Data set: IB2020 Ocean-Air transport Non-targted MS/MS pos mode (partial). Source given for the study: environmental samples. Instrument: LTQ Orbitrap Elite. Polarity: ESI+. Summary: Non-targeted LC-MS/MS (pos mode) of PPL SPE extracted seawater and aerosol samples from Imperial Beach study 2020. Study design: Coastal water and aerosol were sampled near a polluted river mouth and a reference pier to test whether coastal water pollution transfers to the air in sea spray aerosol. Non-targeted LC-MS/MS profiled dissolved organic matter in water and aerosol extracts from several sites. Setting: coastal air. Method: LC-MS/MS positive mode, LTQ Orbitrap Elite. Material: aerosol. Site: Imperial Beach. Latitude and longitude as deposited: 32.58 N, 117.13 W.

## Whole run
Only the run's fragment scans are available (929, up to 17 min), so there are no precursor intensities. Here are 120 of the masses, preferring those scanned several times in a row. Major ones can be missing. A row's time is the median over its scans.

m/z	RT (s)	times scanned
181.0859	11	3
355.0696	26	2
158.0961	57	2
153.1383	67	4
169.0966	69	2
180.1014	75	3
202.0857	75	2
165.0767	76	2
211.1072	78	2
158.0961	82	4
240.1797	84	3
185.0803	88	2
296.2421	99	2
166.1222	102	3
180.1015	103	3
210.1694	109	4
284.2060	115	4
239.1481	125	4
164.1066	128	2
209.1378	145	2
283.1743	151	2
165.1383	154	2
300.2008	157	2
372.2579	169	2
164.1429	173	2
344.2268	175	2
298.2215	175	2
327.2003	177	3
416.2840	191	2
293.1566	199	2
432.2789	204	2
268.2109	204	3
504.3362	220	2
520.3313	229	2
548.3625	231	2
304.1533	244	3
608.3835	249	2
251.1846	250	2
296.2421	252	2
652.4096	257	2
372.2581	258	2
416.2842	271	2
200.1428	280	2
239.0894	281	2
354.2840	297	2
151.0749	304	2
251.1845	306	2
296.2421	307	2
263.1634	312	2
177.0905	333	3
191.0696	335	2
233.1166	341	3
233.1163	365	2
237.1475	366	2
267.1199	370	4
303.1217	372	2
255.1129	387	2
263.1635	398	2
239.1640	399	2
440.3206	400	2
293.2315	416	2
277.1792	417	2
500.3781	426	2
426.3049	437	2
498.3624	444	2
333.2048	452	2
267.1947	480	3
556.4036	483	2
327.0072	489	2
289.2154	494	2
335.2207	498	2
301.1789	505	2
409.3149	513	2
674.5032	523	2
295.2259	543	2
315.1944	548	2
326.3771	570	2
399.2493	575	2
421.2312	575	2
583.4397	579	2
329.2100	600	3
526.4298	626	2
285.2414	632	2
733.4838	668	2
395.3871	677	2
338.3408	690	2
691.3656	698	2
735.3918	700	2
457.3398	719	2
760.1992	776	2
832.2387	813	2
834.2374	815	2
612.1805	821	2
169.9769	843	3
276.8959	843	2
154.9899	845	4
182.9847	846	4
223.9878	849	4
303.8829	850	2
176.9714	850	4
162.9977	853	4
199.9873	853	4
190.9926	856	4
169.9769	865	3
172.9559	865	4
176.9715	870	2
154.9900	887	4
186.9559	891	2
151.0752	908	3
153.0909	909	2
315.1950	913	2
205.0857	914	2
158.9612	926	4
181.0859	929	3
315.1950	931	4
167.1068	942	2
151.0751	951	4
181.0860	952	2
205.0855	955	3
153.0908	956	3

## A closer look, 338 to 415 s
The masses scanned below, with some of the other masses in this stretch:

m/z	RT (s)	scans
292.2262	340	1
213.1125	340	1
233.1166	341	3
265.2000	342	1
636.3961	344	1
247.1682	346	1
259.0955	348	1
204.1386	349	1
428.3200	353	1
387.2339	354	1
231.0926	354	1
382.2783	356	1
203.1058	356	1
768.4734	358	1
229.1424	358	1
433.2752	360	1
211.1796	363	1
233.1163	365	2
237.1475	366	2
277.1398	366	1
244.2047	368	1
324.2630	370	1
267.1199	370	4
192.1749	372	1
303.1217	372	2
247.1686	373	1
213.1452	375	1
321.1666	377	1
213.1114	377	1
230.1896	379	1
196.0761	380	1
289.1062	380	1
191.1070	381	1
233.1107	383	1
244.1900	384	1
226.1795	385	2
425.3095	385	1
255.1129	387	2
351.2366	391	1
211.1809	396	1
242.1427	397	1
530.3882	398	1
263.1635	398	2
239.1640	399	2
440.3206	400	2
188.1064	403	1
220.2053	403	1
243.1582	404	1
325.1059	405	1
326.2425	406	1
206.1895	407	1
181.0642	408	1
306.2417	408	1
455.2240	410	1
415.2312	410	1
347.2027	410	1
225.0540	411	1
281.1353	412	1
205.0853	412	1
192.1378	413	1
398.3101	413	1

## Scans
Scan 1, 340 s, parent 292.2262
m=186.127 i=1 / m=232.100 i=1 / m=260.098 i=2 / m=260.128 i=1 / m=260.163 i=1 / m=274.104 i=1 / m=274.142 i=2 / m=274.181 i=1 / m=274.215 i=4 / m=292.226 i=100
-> Ion formula C18H30NO2+; adduct and structure open.

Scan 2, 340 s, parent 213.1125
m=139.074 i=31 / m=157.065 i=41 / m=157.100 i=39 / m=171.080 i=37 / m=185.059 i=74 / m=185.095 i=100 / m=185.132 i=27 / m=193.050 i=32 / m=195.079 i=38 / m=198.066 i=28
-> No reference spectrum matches. Formula: undetermined. Small ions: 157.100 C12H13+.

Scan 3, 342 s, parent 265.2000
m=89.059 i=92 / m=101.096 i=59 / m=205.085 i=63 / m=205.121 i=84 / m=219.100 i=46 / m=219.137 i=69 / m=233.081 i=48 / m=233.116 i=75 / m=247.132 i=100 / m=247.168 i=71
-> Tentative composition C13H29O5+. A better scan would help confirm this.

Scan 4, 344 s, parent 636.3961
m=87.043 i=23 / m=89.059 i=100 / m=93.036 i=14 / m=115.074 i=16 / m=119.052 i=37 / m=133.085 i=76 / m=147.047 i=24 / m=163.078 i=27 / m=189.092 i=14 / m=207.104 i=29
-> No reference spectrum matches. Formula: undetermined. Small ions: 133.085 C6H13O3+, 89.059 C4H9O2+, 87.043 C4H7O2+. Possible markers: 133.085 (polyethylene glycol unit), 89.059 (polyethylene glycol unit).

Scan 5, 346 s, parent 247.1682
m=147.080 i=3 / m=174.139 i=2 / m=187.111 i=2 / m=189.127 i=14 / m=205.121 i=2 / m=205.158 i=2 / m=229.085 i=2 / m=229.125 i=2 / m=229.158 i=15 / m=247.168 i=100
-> Ion formula C16H23O2+; adduct and structure open. Confidence 1.00.
Peaks: 247.168 C16H23O2+ (precursor); 229.158 C16H21O+ (loss of H2O); 205.158 C14H21O+ (loss of C2H2O); 205.121 C13H17O2+ (loss of C3H6); 189.127 C13H17O+ (loss of C3H6O); 187.111 C13H15O+ (loss of C3H8O); 174.139 C13H18+•; 147.080 C10H11O+

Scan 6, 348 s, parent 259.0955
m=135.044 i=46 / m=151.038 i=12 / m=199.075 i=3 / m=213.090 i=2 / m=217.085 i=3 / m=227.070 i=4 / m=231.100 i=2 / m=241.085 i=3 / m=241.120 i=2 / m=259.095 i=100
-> Ion formula C15H15O4+; adduct and structure open. Confidence 1.00.
Peaks: 259.095 C15H15O4+ (precursor); 241.085 C15H13O3+ (loss of H2O); 227.070 C14H11O3+ (loss of CH4O); 217.085 C13H13O3+ (loss of C2H2O); 213.090 C14H13O2+ (loss of CH2O2); 199.075 C13H11O2+ (loss of C2H4O2); 151.038 C8H7O3+; 135.044 C8H7O2+

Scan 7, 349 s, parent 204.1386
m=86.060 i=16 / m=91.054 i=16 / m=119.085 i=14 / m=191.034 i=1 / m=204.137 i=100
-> Ion formula C13H18NO+; adduct and structure open. Confidence 1.00.
Ranked candidates for C13H19NO2 [M+H-H2O]+: 4-(1-phenylpropan-2-ylamino)butanoic acid, CC(Cc1ccccc1)NCCCC(=O)O (in silico), p=11%; other, p=89%
Peaks: 204.137 C13H18NO+ (precursor); 119.085 C9H11+ (loss of C4H7NO); 91.054 C7H7+; 86.060 C4H8NO+

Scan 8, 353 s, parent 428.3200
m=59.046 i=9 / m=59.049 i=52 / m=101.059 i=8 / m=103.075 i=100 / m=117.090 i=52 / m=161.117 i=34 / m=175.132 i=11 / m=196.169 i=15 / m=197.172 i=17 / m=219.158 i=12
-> C20H46NO8+; most likely C20H42O8 as [M+NH4]+. No structure assigned. Confidence 0.93. Likely class: Organooxygen compounds.
Ranked candidates for C20H42O8 [M+NH4]+: CC(O)COC(C)COC(C)COC(C)COC(C)COC(C)COCCO (in silico), p=11%; CC(CO)OCC(C)OCC(C)OCC(C)OCC(C)OCC(C)OCCO (in silico), p=7%; other, p=82%
Peaks: 219.158 C11H23O4+; 196.169 C12H22NO+; 175.132 C9H19O3+; 161.117 C8H17O3+; 117.090 C6H13O2+; 103.075 C5H11O2+; 101.059 C5H9O2+; 59.049 C3H7O+

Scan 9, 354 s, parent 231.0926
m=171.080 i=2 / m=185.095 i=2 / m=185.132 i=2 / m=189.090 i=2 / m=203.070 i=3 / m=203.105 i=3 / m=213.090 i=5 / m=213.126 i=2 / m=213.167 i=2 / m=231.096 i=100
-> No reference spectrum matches. Formula: undetermined.

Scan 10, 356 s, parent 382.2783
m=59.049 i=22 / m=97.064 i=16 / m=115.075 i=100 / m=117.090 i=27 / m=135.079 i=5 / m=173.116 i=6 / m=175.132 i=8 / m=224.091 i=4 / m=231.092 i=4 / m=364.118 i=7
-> Tentative composition C18H40NO7+. Confidence 0.60.
Peaks: 175.132 C9H19O3+; 173.116 C9H17O3+; 135.079 C9H11O+; 117.090 C6H13O2+; 115.075 C6H11O2+; 97.064 C6H9O+; 59.049 C3H7O+

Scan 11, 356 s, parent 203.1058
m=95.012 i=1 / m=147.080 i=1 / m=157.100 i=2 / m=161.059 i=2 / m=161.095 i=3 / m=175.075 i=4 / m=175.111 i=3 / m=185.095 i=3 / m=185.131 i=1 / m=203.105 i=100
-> Ion formula C13H15O2+; adduct and structure open. Confidence 0.98.
Peaks: 203.105 C13H15O2+ (precursor); 185.095 C13H13O+ (loss of H2O); 175.111 C12H15O+ (loss of CO); 175.075 C11H11O2+ (loss of C2H4); 161.095 C11H13O+ (loss of C2H2O); 161.059 C10H9O2+ (loss of C3H6); 157.100 C12H13+ (loss of CH2O2); 147.080 C10H11O+ (loss of C3H4O); 95.012 C5H3O2+

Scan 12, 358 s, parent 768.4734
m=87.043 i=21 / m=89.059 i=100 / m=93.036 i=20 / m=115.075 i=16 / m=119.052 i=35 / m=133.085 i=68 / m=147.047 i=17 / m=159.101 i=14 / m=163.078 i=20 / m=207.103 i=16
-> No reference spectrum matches. Formula: undetermined. Small ions: 159.101 C8H15O3+, 133.085 C6H13O3+, 115.075 C6H11O2+, 89.059 C4H9O2+, 87.043 C4H7O2+. Possible markers: 133.085 (polyethylene glycol unit), 89.059 (polyethylene glycol unit).

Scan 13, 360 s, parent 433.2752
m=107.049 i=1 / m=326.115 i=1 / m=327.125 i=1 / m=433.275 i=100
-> Tentative composition C20H42NaO8+. Another ion of the same compound would help confirm this.

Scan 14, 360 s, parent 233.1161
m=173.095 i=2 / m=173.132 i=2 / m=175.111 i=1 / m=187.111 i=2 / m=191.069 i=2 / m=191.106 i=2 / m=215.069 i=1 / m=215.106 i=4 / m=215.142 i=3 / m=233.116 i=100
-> Ion formula C14H17O3+; adduct and structure open. Confidence 1.00.
Ranked candidates for C14H16O3 [M+H]+: fraxinellone, CC1=C2C(=O)OC(c3ccoc3)C2(C)CCC1, p=14%; other, p=86%
Peaks: 233.116 C14H17O3+ (precursor); 215.106 C14H15O2+ (loss of H2O); 191.106 C12H15O2+ (loss of C2H2O); 191.069 C11H11O3+ (loss of C3H6); 187.111 C13H15O+ (loss of CH2O2); 175.111 C12H15O+ (loss of C2H2O2); 173.095 C12H13O+ (loss of C2H4O2)

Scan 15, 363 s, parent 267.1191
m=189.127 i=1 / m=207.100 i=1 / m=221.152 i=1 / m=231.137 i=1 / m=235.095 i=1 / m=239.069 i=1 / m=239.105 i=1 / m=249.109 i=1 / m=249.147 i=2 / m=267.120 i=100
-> Tentative composition C12H20NaO5+. The call may need more than this one scan.

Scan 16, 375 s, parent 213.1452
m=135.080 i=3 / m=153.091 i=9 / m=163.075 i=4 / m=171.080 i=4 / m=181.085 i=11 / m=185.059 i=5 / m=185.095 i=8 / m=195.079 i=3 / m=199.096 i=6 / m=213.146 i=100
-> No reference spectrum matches. Formula: undetermined. Small ions: 153.091 C9H13O2+.

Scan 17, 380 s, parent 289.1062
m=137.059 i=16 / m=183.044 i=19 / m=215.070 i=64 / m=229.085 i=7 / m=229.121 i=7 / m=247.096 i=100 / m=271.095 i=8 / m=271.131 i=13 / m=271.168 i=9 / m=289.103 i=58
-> Ion formula C16H17O5+; adduct and structure open. Confidence 1.00.
Peaks: 289.103 C16H17O5+ (precursor); 271.095 C16H15O4+ (loss of H2O); 247.096 C14H15O4+ (loss of C2H2O); 229.085 C14H13O3+ (loss of C2H4O2); 215.070 C13H11O3+ (loss of C3H6O2); 183.044 C12H7O2+; 137.059 C8H9O2+

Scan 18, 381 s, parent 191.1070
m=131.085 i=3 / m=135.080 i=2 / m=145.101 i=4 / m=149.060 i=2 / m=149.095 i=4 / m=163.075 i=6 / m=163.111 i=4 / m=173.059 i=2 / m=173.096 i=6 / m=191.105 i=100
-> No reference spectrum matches. Formula: undetermined. Losses from the precursor: H2O to 173.096, CO to 163.111, C2H4 to 163.075, CH2O2 to 145.101. Small ions: 163.111 C11H15O+, 149.095 C10H13O+, 145.101 C11H13+, 135.080 C9H11O+, 131.085 C10H11+.

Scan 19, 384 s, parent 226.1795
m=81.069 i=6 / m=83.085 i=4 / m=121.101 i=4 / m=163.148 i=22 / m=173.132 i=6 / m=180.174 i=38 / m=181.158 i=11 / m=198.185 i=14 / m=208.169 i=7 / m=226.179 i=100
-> Ion formula C13H24NO2+; adduct and structure open. Confidence 1.00.
Peaks: 226.179 C13H24NO2+ (precursor); 208.169 C13H22NO+ (loss of H2O); 198.185 C12H24NO+ (loss of CO); 181.158 C12H21O+ (loss of CH3NO); 180.174 C12H22N+ (loss of CH2O2); 173.132 C13H17+ (loss of 2 H2O + NH3); 163.148 C12H19+ (loss of CH5NO2); 121.101 C9H13+; 83.085 C6H11+; 81.069 C6H9+

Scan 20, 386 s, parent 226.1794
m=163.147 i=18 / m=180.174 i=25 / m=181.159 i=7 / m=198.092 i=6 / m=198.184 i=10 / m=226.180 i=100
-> C13H24NO2+; most likely C13H23NO2 as [M+H]+. No structure assigned. Confidence 0.77. Likely class: Carboxylic acids and derivatives.
Peaks: 226.180 C13H24NO2+ (precursor); 198.184 C12H24NO+ (loss of CO); 181.159 C12H21O+ (loss of CH3NO); 180.174 C12H22N+ (loss of CH2O2); 163.147 C12H19+ (loss of CH5NO2)

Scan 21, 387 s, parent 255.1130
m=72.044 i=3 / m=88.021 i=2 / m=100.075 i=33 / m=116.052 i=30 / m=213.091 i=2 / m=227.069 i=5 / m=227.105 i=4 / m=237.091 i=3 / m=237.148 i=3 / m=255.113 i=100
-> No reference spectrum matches. Formula: undetermined. Small ions: 100.075 C5H10NO+, 72.044 C3H6NO+.

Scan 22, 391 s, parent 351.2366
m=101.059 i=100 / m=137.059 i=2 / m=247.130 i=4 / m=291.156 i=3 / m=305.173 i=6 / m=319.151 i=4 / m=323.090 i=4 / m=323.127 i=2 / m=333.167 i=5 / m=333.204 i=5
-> Ion formula C17H35O7+; adduct and structure open. Another ion of the same compound would help confirm this. Confidence 0.94.
Peaks: 101.059 C5H9O2+

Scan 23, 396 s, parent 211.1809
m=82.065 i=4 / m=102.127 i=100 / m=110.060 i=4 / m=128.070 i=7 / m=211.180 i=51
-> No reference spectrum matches. Formula: undetermined. Small ions: 102.127 C6H16N+.

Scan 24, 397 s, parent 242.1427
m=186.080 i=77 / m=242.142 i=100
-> Likely Terbutryn, CCNc1nc(NC(C)(C)C)nc(SC)n1 (C10H19N5S, [M+H]+). A better scan would help confirm this. Confidence 0.88.
Ranked candidates for C10H19N5S [M+H]+: Terbutryn, CCNc1nc(NC(C)(C)C)nc(SC)n1, p=88%; other, p=12%
Peaks: 242.142 C10H20N5S+ (precursor); 186.080 C6H12N5S+ (loss of C4H8)

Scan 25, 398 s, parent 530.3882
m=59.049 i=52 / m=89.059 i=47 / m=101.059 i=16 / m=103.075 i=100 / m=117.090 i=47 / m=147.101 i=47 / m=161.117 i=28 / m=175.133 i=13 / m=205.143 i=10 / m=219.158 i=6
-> C25H56NO10+; most likely C25H52O10 as [M+NH4]+. No structure assigned. Confidence 0.93. Likely class: Organooxygen compounds.
Ranked candidates for C25H52O10 [M+NH4]+: CC(CO)OCC(C)OCC(C)OCC(C)OCC(C)OCC(C)OCC(C)OCCOCCO (in silico), p=13%; other, p=87%
Peaks: 219.158 C11H23O4+; 205.143 C10H21O4+; 175.133 C9H19O3+; 161.117 C8H17O3+; 147.101 C7H15O3+; 117.090 C6H13O2+; 103.075 C5H11O2+; 101.059 C5H9O2+; 89.059 C4H9O2+; 59.049 C3H7O+

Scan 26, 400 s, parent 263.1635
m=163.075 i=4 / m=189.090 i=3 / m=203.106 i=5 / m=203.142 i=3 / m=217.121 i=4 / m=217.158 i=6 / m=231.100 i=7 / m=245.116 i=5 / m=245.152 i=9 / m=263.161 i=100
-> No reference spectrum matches. Formula: undetermined. Losses from the precursor: H2O to 245.152, CH2O2 to 217.158, C2H6O to 217.121, C2H4O2 to 203.142.

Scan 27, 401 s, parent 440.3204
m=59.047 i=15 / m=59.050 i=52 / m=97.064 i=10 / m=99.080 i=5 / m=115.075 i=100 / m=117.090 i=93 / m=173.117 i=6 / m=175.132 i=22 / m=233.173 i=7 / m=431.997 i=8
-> C21H46NO8+; most likely C21H42O8 as [M+NH4]+. No structure assigned. Confidence 0.96. Likely class: Organooxygen compounds.
Ranked candidates for C21H42O8 [M+NH4]+: CC(O)COC(C)COC(C)COC(C)COC(C)COC(C)COCC1CO1 (in silico), p=11%; CC(CO)OCC(C)OCC(C)OCC(C)OCC(C)OCC(C)OCC1CO1 (in silico), p=4%; other, p=85%
Peaks: 233.173 C12H25O4+; 175.132 C9H19O3+; 173.117 C9H17O3+; 117.090 C6H13O2+; 115.075 C6H11O2+; 99.080 C6H11O+; 97.064 C6H9O+; 59.050 C3H7O+

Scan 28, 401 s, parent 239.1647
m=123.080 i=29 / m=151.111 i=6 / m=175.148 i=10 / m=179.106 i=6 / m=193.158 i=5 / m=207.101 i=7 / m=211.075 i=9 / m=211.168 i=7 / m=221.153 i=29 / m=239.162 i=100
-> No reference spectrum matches. Formula: undetermined. Losses from the precursor: H2O to 221.153, CH2O2 + H2O to 175.148. Small ions: 151.111 C10H15O+, 123.080 C8H11O+.

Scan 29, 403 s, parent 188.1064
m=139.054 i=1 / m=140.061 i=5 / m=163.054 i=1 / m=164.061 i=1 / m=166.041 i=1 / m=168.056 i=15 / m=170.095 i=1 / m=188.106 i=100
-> Tentative composition C12H14NO+.

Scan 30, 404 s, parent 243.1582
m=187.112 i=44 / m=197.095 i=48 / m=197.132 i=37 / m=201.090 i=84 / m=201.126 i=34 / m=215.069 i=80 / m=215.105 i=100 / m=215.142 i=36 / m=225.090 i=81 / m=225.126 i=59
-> Tentative composition C13H23O4+. Another ion of the same compound would help confirm this.

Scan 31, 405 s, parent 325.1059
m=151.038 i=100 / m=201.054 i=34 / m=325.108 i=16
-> C19H17O5+; most likely C19H16O5 as [M+H]+. No structure assigned. Confidence 0.75.
Peaks: 325.108 C19H17O5+ (precursor); 201.054 C12H9O3+; 151.038 C8H7O3+

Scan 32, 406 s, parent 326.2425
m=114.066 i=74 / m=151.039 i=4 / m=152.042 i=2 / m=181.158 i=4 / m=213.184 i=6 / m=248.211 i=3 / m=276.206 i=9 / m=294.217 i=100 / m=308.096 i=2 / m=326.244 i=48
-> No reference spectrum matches. Formula candidates: C17H32N3O3+, score 0.83. If right, neutral C17H31N3O3, [M+H]+. If C17H32N3O3+: assigned ions: 294.217 C16H28N3O2+, 276.206 C16H26N3O+, 213.184 C13H25O2+, 114.066 C4H8N3O+. Losses from the precursor: CH4O to 294.217.

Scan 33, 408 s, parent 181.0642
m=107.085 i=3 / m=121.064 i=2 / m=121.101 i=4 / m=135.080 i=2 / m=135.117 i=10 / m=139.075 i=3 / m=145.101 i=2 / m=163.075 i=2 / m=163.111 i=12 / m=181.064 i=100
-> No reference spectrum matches. Formula: undetermined. Small ions: 107.085 C8H11+.

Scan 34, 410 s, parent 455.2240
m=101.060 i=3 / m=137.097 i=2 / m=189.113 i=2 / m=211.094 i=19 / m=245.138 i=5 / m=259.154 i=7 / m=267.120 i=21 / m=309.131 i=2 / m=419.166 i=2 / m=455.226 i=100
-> C21H36NaO9+; most likely C21H36O9 as [M+Na]+. No structure assigned. Confidence 0.95.
Peaks: 455.226 C21H36NaO9+ (precursor); 267.120 C12H20NaO5+; 245.138 C12H21O5+; 211.094 C9H16NaO4+; 101.060 C5H9O2+

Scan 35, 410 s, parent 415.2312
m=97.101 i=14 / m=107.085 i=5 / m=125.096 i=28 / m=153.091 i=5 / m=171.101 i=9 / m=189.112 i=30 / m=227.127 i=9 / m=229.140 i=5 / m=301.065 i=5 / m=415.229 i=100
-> Ion formula C21H35O8+; adduct and structure open. Confidence 0.96.
Peaks: 415.229 C21H35O8+ (precursor); 227.127 C12H19O4+; 189.112 C9H17O4+; 171.101 C9H15O3+; 153.091 C9H13O2+; 125.096 C8H13O+; 107.085 C8H11+; 97.101 C7H13+

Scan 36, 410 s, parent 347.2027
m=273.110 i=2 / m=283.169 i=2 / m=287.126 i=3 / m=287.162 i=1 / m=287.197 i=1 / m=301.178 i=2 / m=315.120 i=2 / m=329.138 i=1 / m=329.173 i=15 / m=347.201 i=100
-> Tentative composition C15H32NaO7+. Another ion of the same compound would help confirm this.

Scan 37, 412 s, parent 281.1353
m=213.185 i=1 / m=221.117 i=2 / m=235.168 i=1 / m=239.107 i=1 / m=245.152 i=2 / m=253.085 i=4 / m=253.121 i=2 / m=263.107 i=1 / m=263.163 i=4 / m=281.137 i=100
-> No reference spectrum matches. Formula: undetermined.

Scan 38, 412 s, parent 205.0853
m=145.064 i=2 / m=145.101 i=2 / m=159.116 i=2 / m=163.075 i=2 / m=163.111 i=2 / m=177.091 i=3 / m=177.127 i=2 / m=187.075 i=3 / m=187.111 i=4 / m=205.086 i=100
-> Ion formula C12H13O3+; adduct and structure open. Confidence 0.98.
Peaks: 205.086 C12H13O3+ (precursor); 187.075 C12H11O2+ (loss of H2O); 177.091 C11H13O2+ (loss of CO); 163.075 C10H11O2+ (loss of C2H2O); 145.064 C10H9O+ (loss of C2H4O2)

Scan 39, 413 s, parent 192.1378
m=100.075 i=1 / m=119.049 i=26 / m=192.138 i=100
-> Ion formula C12H18NO+; adduct and structure open. Confidence 1.00. Likely class: Benzene and substituted derivatives.
Peaks: 192.138 C12H18NO+ (precursor); 119.049 C8H7O+ (loss of C4H11N); 100.075 C5H10NO+ (loss of C7H8)

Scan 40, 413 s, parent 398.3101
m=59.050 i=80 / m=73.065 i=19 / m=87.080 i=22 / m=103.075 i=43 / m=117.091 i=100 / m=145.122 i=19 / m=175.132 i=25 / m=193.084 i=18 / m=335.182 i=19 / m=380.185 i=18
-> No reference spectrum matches. Formula: undetermined. Small ions: 145.122 C8H17O2+, 117.091 C6H13O2+, 103.075 C5H11O2+, 87.080 C5H11O+, 73.065 C4H9O+.

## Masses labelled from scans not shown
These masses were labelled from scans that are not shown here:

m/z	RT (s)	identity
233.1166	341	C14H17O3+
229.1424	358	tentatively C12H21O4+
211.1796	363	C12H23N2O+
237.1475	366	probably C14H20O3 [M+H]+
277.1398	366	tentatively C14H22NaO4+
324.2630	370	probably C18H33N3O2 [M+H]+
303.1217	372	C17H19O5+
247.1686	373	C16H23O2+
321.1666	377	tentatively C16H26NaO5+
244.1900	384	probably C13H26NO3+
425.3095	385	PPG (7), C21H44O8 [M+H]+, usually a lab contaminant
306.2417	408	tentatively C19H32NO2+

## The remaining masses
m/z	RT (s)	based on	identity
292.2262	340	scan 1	probably C18H30NO2+
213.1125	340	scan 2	unlabelled
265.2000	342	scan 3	tentatively C13H29O5+
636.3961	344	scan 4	unlabelled
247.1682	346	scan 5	C16H23O2+
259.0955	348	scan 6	C15H15O4+
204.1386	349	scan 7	C13H18NO+
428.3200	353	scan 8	probably C20H42O8 [M+NH4]+
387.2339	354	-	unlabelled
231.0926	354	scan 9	unlabelled
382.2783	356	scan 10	tentatively C18H40NO7+
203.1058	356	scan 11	C13H15O2+
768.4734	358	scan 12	unlabelled
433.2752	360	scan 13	tentatively C20H42NaO8+
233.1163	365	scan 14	C14H17O3+
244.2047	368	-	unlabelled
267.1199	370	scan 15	tentatively C12H20NaO5+
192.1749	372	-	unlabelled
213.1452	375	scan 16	unlabelled
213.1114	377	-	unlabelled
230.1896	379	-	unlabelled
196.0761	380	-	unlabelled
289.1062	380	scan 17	C16H17O5+
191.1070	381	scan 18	unlabelled
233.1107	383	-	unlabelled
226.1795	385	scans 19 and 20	probably C13H23NO2 [M+H]+
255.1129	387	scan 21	unlabelled
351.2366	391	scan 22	probably C17H35O7+
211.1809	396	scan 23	unlabelled
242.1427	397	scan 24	likely Terbutryn, C10H19N5S [M+H]+
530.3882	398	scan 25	probably C25H52O10 [M+NH4]+
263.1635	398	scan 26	unlabelled
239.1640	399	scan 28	unlabelled
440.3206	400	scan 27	probably C21H42O8 [M+NH4]+
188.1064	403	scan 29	tentatively C12H14NO+
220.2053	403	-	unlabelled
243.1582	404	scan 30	tentatively C13H23O4+
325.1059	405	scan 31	probably C19H16O5 [M+H]+
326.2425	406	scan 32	unlabelled
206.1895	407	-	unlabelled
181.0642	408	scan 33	unlabelled
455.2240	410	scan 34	probably C21H36O9 [M+Na]+
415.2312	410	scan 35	C21H35O8+
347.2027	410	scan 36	tentatively C15H32NaO7+
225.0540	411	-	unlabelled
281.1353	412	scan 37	unlabelled
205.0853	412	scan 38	C12H13O3+
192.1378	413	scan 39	C12H18NO+
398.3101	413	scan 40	unlabelled